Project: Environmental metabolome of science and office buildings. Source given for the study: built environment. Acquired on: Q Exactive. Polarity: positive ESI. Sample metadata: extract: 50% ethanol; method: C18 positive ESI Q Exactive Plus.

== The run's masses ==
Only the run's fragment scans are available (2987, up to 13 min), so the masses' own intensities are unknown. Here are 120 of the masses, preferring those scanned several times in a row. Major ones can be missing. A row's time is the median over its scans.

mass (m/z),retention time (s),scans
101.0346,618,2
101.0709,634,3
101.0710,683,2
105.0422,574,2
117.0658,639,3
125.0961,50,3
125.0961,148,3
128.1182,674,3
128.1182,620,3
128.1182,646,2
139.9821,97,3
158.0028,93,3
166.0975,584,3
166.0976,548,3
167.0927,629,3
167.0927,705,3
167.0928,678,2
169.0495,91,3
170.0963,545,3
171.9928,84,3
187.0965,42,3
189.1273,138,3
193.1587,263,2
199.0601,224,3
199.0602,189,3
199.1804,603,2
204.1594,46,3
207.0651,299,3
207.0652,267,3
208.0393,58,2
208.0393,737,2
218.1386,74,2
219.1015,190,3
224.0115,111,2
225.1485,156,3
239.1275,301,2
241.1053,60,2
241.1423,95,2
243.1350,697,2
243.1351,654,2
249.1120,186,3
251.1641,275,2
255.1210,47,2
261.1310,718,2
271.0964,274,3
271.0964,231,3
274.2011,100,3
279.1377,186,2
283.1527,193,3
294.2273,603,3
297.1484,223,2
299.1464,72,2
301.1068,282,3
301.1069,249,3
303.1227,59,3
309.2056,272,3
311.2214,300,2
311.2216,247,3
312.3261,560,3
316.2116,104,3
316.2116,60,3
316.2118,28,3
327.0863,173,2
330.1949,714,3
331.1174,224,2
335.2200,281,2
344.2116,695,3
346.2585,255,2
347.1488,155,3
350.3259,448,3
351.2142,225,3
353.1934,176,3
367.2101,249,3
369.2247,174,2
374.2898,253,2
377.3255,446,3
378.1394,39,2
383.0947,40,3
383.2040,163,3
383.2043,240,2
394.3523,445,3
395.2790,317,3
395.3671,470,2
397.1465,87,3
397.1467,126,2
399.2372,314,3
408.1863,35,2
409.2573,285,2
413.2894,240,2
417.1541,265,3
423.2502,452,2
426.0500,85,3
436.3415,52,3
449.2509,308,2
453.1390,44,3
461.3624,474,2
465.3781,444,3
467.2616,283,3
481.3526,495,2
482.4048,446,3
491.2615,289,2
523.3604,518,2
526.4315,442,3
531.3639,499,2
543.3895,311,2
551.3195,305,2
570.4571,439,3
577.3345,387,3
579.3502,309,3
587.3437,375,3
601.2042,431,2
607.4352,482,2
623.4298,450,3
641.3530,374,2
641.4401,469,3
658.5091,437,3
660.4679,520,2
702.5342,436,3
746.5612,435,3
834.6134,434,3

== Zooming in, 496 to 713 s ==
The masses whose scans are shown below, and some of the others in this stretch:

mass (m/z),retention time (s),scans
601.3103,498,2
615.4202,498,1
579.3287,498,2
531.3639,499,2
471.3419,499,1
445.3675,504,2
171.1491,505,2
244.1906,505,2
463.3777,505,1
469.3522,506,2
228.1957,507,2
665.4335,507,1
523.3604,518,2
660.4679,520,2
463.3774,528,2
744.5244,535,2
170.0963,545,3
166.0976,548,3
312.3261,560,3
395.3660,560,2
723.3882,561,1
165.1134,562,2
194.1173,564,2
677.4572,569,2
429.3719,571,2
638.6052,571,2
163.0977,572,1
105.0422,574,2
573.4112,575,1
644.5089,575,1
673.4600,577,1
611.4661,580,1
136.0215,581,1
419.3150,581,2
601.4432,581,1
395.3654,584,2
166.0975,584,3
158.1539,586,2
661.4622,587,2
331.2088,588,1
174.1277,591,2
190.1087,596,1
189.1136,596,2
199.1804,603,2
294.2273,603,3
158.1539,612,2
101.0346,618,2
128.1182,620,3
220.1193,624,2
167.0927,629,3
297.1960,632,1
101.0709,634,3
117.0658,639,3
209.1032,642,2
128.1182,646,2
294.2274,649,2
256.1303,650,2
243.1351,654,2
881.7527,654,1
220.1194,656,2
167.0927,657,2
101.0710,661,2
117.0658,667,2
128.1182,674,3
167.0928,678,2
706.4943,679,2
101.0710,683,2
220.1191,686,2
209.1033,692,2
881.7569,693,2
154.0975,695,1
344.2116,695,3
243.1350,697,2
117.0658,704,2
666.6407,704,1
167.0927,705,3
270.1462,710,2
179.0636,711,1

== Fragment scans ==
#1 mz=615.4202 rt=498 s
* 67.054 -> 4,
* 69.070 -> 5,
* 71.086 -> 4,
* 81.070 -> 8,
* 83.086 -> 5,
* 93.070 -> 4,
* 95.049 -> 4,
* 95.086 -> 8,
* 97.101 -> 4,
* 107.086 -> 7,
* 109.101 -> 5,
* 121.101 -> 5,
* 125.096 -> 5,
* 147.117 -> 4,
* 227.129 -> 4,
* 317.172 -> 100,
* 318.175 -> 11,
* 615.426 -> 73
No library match. Formula: undetermined. By mass alone: 109.101 C8H13+, 107.086 C8H11+, 95.086 C7H11+, 81.070 C6H9+.

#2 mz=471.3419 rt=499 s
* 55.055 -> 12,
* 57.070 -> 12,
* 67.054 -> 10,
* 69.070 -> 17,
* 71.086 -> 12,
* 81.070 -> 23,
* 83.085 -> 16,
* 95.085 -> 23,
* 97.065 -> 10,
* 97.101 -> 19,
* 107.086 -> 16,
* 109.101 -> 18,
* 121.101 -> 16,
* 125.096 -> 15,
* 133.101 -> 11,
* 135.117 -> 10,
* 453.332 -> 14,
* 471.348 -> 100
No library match. Candidate ion formulas, none certain: C25H47N2O6+ 0.90. Top candidate: [M+H]+ of C25H46N2O6. If C25H47N2O6+: assigned product ions: 453.332 C25H45N2O5+, 135.117 C10H15+, 133.101 C10H13+, 109.101 C8H13+, 107.086 C8H11+, 97.101 C7H13+, 97.065 C6H9O+, 95.085 C7H11+, 83.085 C6H11+, 81.070 C6H9+, 71.086 C5H11+, 69.070 C5H9+, 67.054 C5H7+, 57.070 C4H9+, 55.055 C4H7+. Precursor loses H2O to 453.332.

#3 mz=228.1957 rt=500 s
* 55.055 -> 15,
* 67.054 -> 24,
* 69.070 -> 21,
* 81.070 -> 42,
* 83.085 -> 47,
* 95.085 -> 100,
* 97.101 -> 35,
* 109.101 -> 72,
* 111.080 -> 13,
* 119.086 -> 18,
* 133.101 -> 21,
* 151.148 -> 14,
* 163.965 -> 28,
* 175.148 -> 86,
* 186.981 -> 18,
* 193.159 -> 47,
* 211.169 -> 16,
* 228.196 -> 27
The ion is C13H26NO2+. Confidence 1.00.
Peak formulas, by exact mass:
- 55.055: C4H7+
- 67.054: C5H7+
- 69.070: C5H9+
- 81.070: C6H9+
- 83.085: C6H11+
- 95.085: C7H11+
- 97.101: C7H13+
- 109.101: C8H13+
- 111.080: C7H11O+
- 119.086: C9H11+
- 133.101: C10H13+
- 151.148: C11H19+
- 175.148: C13H19+
- 193.159: C13H21O+
- 211.169: C13H23O2+
- 228.196: precursor

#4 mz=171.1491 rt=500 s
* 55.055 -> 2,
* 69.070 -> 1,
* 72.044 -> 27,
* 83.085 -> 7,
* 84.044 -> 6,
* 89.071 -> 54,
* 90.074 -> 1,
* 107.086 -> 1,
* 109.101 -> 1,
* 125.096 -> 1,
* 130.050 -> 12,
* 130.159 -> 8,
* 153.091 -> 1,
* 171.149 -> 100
Ion C9H19N2O+, likely [M+H]+ of C9H18N2O; structure open. Confidence 0.92.
Ranked candidates for C9H18N2O [M+H]+:
- 3-Cyclohexyl-1,1-dimethylurea, CN(C)C(=O)NC1CCCCC1 0.14
- other 0.86
Peak formulas, by exact mass:
- 72.044: C3H6NO+
- 83.085: C6H11+
- 84.044: C4H6NO+
- 89.071: C3H9N2O+
- 171.149: precursor

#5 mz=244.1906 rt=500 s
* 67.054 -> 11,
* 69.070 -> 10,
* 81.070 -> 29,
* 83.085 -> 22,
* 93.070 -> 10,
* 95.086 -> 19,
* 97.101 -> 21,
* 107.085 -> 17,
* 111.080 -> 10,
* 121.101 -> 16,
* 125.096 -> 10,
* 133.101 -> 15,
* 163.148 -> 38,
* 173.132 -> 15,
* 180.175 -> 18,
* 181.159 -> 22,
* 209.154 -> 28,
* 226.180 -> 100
The ion is C13H26NO3+. Confidence 1.00. Class: Fatty Acyls.
Peak formulas, by exact mass:
- 67.054: C5H7+
- 69.070: C5H9+
- 81.070: C6H9+
- 83.085: C6H11+
- 93.070: C7H9+
- 95.086: C7H11+
- 97.101: C7H13+
- 107.085: C8H11+
- 111.080: C7H11O+
- 133.101: C10H13+
- 163.148: C12H19+
- 173.132: C13H17+
- 180.175: C12H22N+
- 181.159: C12H21O+
- 209.154: C13H21O2+
- 226.180: C13H24NO2+

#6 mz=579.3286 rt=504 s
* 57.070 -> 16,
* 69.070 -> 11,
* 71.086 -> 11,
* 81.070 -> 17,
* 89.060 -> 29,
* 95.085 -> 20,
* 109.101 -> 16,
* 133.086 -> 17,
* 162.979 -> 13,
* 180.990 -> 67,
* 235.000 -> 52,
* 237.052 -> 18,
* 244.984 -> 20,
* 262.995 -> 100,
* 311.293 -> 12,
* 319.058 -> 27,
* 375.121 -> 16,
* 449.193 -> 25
Ion formula probably C28H52O10P+. This ion alone may not settle the call. Confidence 0.64.
Peak formulas, by exact mass:
- 57.070: C4H9+
- 69.070: C5H9+
- 71.086: C5H11+
- 81.070: C6H9+
- 89.060: C4H9O2+
- 95.085: C7H11+
- 109.101: C8H13+
- 133.086: C6H13O3+
- 162.979: C4H4O5P+
- 180.990: C4H6O6P+
- 235.000: C7H8O7P+
- 237.052: C8H14O6P+
- 244.984: C8H6O7P+
- 262.995: C8H8O8P+
- 449.193: C20H34O9P+

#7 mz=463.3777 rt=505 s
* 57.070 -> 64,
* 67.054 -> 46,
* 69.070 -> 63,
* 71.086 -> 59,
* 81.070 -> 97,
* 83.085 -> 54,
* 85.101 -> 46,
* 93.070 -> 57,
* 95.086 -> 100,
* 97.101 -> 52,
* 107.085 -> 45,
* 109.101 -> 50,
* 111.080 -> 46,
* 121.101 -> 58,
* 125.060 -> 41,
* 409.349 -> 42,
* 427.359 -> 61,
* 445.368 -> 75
The ion is C29H51O4+. Confidence 0.96.
Peak formulas, by exact mass:
- 57.070: C4H9+
- 67.054: C5H7+
- 69.070: C5H9+
- 71.086: C5H11+
- 81.070: C6H9+
- 83.085: C6H11+
- 85.101: C6H13+
- 93.070: C7H9+
- 95.086: C7H11+
- 97.101: C7H13+
- 107.085: C8H11+
- 109.101: C8H13+
- 111.080: C7H11O+
- 125.060: C7H9O2+
- 445.368: C29H49O3+

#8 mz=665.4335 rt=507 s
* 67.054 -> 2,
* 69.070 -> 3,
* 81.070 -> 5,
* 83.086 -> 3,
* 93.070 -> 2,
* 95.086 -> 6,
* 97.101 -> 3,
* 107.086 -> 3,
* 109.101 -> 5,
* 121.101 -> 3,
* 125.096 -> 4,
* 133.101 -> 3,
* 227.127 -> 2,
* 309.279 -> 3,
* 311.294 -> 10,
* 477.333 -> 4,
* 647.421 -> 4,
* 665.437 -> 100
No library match. Candidate ion formulas, none certain: C31H61N4O11+ 0.14. By mass alone: 133.101 C10H13+, 109.101 C8H13+, 107.086 C8H11+, 97.101 C7H13+, 95.086 C7H11+, 93.070 C7H9+, 83.086 C6H11+, 81.070 C6H9+, 69.070 C5H9+, 67.054 C5H7+.

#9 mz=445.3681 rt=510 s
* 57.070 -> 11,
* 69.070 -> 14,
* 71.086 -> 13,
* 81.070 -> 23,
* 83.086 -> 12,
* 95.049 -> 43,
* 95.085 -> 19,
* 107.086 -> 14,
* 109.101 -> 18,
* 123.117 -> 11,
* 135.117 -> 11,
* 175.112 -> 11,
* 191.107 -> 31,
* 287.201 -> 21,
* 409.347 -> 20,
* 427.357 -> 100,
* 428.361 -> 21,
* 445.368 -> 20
Ion C29H49O3+, likely [M+H]+ of C29H48O3; structure open. Confidence 0.96. Class: Steroids and steroid derivatives.
Peak formulas, by exact mass:
- 57.070: C4H9+
- 69.070: C5H9+
- 71.086: C5H11+
- 81.070: C6H9+
- 83.086: C6H11+
- 95.049: C6H7O+
- 95.085: C7H11+
- 107.086: C8H11+
- 109.101: C8H13+
- 123.117: C9H15+
- 135.117: C10H15+
- 175.112: C12H15O+
- 191.107: C12H15O2+
- 287.201: C19H27O2+
- 409.347: C29H45O+
- 427.357: C29H47O2+
- 445.368: precursor

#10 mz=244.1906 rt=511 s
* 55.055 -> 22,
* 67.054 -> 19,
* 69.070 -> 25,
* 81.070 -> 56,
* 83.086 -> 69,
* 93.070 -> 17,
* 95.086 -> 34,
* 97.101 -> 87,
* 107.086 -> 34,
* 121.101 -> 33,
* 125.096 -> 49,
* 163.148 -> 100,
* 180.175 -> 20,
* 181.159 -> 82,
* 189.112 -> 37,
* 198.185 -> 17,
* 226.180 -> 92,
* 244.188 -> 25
The ion is C13H26NO3+. Confidence 1.00.
Peak formulas, by exact mass:
- 55.055: C4H7+
- 67.054: C5H7+
- 69.070: C5H9+
- 81.070: C6H9+
- 83.086: C6H11+
- 93.070: C7H9+
- 95.086: C7H11+
- 97.101: C7H13+
- 107.086: C8H11+
- 163.148: C12H19+
- 180.175: C12H22N+
- 181.159: C12H21O+
- 198.185: C12H24NO+
- 226.180: C13H24NO2+
- 244.188: precursor

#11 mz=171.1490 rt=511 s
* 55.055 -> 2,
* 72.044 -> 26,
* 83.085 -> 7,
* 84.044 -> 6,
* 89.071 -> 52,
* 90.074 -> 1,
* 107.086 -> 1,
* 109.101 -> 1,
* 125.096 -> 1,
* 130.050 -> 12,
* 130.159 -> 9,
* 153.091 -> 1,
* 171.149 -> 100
Ion C9H19N2O+, likely [M+H]+ of C9H18N2O; structure open. Confidence 0.91.
Ranked candidates for C9H18N2O [M+H]+:
- 3-Cyclohexyl-1,1-dimethylurea, CN(C)C(=O)NC1CCCCC1 0.14
- other 0.86
Peak formulas, by exact mass:
- 55.055: C4H7+
- 72.044: C3H6NO+
- 83.085: C6H11+
- 84.044: C4H6NO+
- 89.071: C3H9N2O+
- 171.149: precursor

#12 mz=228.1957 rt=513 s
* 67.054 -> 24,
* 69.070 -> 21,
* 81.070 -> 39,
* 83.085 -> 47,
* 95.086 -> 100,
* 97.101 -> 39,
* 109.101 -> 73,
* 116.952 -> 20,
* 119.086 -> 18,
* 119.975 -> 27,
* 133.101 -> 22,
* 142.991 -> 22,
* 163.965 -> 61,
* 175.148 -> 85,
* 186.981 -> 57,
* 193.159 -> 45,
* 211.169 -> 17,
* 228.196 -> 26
The ion is C13H26NO2+. Confidence 0.99.
Peak formulas, by exact mass:
- 67.054: C5H7+
- 69.070: C5H9+
- 81.070: C6H9+
- 83.085: C6H11+
- 95.086: C7H11+
- 97.101: C7H13+
- 109.101: C8H13+
- 119.086: C9H11+
- 133.101: C10H13+
- 175.148: C13H19+
- 193.159: C13H21O+
- 211.169: C13H23O2+
- 228.196: precursor

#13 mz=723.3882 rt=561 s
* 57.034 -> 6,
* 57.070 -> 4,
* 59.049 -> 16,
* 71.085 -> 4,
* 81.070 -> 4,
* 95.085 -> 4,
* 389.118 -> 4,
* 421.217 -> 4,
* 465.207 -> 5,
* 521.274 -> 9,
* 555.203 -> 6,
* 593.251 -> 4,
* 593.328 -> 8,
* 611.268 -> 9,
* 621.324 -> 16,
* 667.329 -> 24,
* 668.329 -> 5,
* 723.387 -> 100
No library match. Formula: undetermined. By mass alone: 95.085 C7H11+, 81.070 C6H9+, 71.085 C5H11+, 59.049 C3H7O+, 57.070 C4H9+, 57.034 C3H5O+.

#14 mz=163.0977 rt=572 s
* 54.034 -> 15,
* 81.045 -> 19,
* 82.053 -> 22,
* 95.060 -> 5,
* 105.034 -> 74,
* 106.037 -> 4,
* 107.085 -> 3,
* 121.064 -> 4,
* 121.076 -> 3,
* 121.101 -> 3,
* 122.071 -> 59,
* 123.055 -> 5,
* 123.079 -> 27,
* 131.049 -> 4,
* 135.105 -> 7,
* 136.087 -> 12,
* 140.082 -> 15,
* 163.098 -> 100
The ion is C8H11N4+. Confidence 1.00.
Peak formulas, by exact mass:
- 54.034: C3H4N+
- 81.045: C4H5N2+
- 95.060: C5H7N2+
- 122.071: C6H8N3+
- 123.079: C6H9N3+•
- 136.087: C7H10N3+
- 163.098: precursor

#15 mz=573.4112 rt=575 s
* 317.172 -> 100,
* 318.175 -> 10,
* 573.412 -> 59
Ion C33H58NaO6+, likely [M+Na]+ of C33H58O6; structure open. A better scan would help confirm this. Confidence 0.89.
Peak formulas, by exact mass:
- 317.172: C17H26NaO4+
- 573.412: precursor

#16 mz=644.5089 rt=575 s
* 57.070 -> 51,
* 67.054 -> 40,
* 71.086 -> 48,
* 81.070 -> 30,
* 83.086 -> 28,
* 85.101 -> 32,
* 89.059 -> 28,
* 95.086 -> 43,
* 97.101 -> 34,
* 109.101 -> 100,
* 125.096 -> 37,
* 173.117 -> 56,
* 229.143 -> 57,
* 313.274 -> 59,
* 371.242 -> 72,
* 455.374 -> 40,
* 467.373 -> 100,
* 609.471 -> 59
Ion formula probably C36H70NO8+.
Peak formulas, by exact mass:
- 57.070: C4H9+
- 67.054: C5H7+
- 71.086: C5H11+
- 81.070: C6H9+
- 83.086: C6H11+
- 85.101: C6H13+
- 95.086: C7H11+
- 97.101: C7H13+
- 109.101: C8H13+
- 173.117: C9H17O3+
- 229.143: C12H21O4+
- 313.274: C19H37O3+
- 371.242: C20H35O6+
- 455.374: C27H51O5+
- 467.373: C28H51O5+
- 609.471: C36H65O7+

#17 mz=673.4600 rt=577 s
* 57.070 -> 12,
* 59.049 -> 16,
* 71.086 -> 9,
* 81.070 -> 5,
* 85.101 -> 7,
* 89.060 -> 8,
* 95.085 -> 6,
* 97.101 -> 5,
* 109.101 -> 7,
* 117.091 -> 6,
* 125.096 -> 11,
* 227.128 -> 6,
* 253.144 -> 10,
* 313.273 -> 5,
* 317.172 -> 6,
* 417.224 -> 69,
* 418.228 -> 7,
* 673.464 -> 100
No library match. Formula: undetermined. By mass alone: 117.091 C6H13O2+, 109.101 C8H13+, 97.101 C7H13+, 95.085 C7H11+, 89.060 C4H9O2+, 85.101 C6H13+, 81.070 C6H9+, 71.086 C5H11+, 59.049 C3H7O+, 57.070 C4H9+.

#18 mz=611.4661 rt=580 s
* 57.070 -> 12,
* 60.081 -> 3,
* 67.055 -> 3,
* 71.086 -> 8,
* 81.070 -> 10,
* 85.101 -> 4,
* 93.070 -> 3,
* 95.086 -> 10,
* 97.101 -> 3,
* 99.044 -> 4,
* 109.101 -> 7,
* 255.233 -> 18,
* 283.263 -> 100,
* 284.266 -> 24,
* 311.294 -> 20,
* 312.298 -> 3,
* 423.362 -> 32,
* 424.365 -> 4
Ion formula probably C39H63O5+. This spectrum alone may not be enough to confirm it. Confidence 0.67.
Peak formulas, by exact mass:
- 57.070: C4H9+
- 71.086: C5H11+
- 81.070: C6H9+
- 95.086: C7H11+
- 109.101: C8H13+
- 283.263: C18H35O2+
- 311.294: C20H39O2+
- 423.362: C30H47O+

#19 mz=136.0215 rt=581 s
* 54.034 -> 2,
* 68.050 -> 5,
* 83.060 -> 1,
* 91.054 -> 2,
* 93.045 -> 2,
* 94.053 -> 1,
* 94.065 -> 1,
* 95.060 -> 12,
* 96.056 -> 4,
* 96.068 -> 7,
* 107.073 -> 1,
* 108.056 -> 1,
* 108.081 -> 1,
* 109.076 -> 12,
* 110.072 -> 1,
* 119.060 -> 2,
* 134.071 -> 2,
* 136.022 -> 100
Ion formula probably C7H6NS+. This spectrum alone may not be enough to confirm it.

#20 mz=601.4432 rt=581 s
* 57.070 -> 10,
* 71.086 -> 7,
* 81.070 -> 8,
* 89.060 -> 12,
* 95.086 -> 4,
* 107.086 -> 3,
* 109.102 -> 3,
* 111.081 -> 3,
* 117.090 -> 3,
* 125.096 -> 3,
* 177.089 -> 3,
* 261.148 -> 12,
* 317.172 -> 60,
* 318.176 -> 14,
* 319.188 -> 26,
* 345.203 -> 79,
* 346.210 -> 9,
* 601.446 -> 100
Ion formula probably C35H62NaO6+. Confidence 0.51.
Peak formulas, by exact mass:
- 57.070: C4H9+
- 71.086: C5H11+
- 81.070: C6H9+
- 95.086: C7H11+
- 111.081: C7H11O+
- 261.148: C16H21O3+
- 317.172: C17H26NaO4+
- 319.188: C17H28NaO4+
- 345.203: C19H30NaO4+
- 601.446: precursor

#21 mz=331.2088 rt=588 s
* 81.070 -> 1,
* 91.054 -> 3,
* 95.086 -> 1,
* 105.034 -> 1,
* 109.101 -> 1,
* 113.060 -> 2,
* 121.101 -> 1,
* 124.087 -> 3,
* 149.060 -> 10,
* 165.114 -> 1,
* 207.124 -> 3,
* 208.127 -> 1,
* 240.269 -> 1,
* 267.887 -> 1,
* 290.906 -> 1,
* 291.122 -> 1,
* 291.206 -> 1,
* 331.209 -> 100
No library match. Candidate ion formulas, none certain: C13H27N6O4+ 0.20. By mass alone: 165.114 C8H13N4+, 124.087 C6H10N3+, 113.060 C6H9O2+, 109.101 C8H13+, 95.086 C7H11+, 91.054 C7H7+, 81.070 C6H9+.

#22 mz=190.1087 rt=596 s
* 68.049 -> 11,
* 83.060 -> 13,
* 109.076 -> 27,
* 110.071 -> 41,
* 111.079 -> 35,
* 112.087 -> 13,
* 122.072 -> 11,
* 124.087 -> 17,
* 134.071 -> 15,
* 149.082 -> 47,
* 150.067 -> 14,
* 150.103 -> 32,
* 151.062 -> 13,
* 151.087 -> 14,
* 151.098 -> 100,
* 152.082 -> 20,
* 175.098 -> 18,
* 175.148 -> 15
Ion formula probably C9H12N5+. Confidence 0.53.
Peak formulas, by exact mass:
- 68.049: C4H6N+
- 83.060: C4H7N2+
- 109.076: C6H9N2+
- 110.071: C5H8N3+
- 112.087: C5H10N3+
- 122.072: C6H8N3+
- 124.087: C6H10N3+
- 134.071: C7H8N3+
- 149.082: C7H9N4+
- 150.103: C8H12N3+
- 151.098: C7H11N4+

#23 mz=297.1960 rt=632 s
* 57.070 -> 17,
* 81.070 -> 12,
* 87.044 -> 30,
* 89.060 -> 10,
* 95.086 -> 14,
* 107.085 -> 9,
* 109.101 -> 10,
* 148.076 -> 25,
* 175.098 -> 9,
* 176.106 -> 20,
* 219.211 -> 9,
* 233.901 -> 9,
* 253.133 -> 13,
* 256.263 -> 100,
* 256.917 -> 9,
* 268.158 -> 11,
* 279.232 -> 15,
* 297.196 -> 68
Ion formula probably C19H25N2O+. This spectrum alone may not be enough to confirm it.

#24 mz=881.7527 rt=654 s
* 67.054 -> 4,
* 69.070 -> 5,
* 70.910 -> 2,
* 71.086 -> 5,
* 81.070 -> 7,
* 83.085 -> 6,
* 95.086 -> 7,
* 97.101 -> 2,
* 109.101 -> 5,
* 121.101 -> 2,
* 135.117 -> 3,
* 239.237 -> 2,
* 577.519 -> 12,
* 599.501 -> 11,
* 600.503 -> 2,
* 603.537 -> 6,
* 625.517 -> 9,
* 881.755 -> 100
Ion C55H102NaO6+, likely [M+Na]+ of C55H102O6; structure open. Confidence 0.88. Class: Glycerolipids.
Peak formulas, by exact mass:
- 67.054: C5H7+
- 69.070: C5H9+
- 71.086: C5H11+
- 81.070: C6H9+
- 83.085: C6H11+
- 95.086: C7H11+
- 97.101: C7H13+
- 109.101: C8H13+
- 135.117: C10H15+
- 239.237: C16H31O+
- 577.519: C37H69O4+
- 625.517: C39H70NaO4+
- 881.755: precursor

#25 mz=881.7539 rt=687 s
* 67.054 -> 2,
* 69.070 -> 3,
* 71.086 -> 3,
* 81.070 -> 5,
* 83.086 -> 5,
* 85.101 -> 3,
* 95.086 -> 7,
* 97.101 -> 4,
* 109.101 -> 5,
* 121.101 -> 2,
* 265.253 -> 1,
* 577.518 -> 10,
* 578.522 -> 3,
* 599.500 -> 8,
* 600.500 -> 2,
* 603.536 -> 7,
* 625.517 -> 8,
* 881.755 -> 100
Ion C55H102NaO6+, likely [M+Na]+ of C55H102O6; structure open. Confidence 0.89. Class: Glycerolipids.
Peak formulas, by exact mass:
- 67.054: C5H7+
- 69.070: C5H9+
- 71.086: C5H11+
- 81.070: C6H9+
- 83.086: C6H11+
- 85.101: C6H13+
- 95.086: C7H11+
- 97.101: C7H13+
- 109.101: C8H13+
- 265.253: C18H33O+
- 599.500: C37H68NaO4+
- 603.536: C39H71O4+
- 625.517: C39H70NaO4+
- 881.755: precursor

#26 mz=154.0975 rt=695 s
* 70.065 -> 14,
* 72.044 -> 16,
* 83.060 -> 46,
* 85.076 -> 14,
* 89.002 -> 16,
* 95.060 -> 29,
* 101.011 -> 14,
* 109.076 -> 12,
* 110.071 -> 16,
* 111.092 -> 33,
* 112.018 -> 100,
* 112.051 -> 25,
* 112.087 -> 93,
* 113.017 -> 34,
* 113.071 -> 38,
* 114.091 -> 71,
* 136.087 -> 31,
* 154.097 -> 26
The ion is C7H12N3O+. Confidence 0.98.
Peak formulas, by exact mass:
- 70.065: C4H8N+
- 72.044: C3H6NO+
- 83.060: C4H7N2+
- 85.076: C4H9N2+
- 95.060: C5H7N2+
- 109.076: C6H9N2+
- 110.071: C5H8N3+
- 111.092: C6H11N2+
- 112.051: C4H6N3O+
- 112.087: C5H10N3+
- 113.071: C5H9N2O+
- 114.091: C6H12NO+
- 136.087: C7H10N3+
- 154.097: precursor

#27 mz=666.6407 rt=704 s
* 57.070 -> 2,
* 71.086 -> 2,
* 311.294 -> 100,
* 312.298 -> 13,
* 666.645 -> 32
Ion formula probably C42H84NO4+. Confidence 0.64.
Peak formulas, by exact mass:
- 311.294: C20H39O2+
- 666.645: precursor

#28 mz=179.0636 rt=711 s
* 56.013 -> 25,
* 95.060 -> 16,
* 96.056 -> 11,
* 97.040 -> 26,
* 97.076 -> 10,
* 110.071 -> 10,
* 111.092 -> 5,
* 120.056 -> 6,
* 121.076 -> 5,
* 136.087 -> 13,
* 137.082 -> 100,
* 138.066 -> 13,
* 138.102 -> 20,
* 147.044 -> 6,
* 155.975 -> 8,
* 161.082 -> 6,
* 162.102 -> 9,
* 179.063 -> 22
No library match. Formula: undetermined. By mass alone: 121.076 C7H9N2+, 95.060 C5H7N2+.

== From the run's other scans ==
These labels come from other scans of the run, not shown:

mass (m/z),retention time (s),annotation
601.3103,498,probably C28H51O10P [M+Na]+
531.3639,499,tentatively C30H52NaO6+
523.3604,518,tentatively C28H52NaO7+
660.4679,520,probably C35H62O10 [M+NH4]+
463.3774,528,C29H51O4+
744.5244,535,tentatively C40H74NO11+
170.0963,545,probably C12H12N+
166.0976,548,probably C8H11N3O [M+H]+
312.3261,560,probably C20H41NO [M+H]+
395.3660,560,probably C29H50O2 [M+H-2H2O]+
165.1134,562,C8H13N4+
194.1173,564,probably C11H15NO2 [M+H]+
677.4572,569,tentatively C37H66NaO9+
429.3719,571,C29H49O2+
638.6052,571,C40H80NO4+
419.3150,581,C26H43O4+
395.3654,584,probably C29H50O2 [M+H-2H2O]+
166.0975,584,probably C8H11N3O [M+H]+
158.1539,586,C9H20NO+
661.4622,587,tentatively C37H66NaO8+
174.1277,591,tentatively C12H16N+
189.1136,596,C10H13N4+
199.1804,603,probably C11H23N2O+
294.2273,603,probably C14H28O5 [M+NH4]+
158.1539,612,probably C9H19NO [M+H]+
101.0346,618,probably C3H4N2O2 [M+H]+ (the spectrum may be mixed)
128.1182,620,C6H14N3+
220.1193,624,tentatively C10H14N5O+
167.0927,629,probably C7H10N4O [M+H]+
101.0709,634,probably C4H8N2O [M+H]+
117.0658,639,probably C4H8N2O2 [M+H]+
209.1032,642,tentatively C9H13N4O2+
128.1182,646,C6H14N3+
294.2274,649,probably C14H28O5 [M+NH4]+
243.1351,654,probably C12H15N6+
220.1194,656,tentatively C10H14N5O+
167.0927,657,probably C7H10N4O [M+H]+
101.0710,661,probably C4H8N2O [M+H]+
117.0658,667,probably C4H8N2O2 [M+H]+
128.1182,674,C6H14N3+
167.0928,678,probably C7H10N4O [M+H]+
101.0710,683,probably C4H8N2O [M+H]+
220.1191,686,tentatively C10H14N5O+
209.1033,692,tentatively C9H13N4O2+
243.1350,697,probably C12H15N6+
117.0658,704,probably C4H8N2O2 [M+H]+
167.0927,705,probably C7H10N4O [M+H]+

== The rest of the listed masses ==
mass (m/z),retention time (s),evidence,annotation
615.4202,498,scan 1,unassigned
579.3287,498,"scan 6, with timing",probably [M+H]+ of the molecule that gives 601.3103 (C28H51O10P)
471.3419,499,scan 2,unassigned
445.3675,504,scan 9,probably C29H48O3 [M+H]+
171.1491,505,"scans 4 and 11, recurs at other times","probably C9H18N2O [M+H]+ (perhaps background, or a peak's tail)"
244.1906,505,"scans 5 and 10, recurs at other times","C13H26NO3+ (perhaps background, or a peak's tail)"
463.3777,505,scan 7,C29H51O4+
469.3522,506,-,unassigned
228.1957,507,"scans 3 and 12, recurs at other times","C13H26NO2+ (perhaps background, or a peak's tail)"
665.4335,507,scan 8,unassigned
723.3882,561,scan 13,unassigned
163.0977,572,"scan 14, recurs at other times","C8H11N4+ (perhaps background, or a peak's tail)"
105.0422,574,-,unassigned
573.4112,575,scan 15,probably C33H58O6 [M+Na]+
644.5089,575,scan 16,tentatively C36H70NO8+
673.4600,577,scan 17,unassigned
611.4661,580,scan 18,tentatively C39H63O5+
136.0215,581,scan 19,tentatively C7H6NS+
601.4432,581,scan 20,tentatively C35H62NaO6+
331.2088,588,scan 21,unassigned
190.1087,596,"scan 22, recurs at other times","tentatively C9H12N5+ (perhaps background, or a peak's tail)"
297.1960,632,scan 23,tentatively C19H25N2O+
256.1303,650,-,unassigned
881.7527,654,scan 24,probably C55H102O6 [M+Na]+
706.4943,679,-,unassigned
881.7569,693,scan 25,probably C55H102O6 [M+Na]+
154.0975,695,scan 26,C7H12N3O+
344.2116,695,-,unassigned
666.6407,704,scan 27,tentatively C42H84NO4+
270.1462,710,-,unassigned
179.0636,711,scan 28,unassigned

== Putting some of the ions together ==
- At 498 s, 2 masses probably come from one molecule, C28H51O10P: 601.3103 [M+Na]+ and 579.3287 [M+H]+.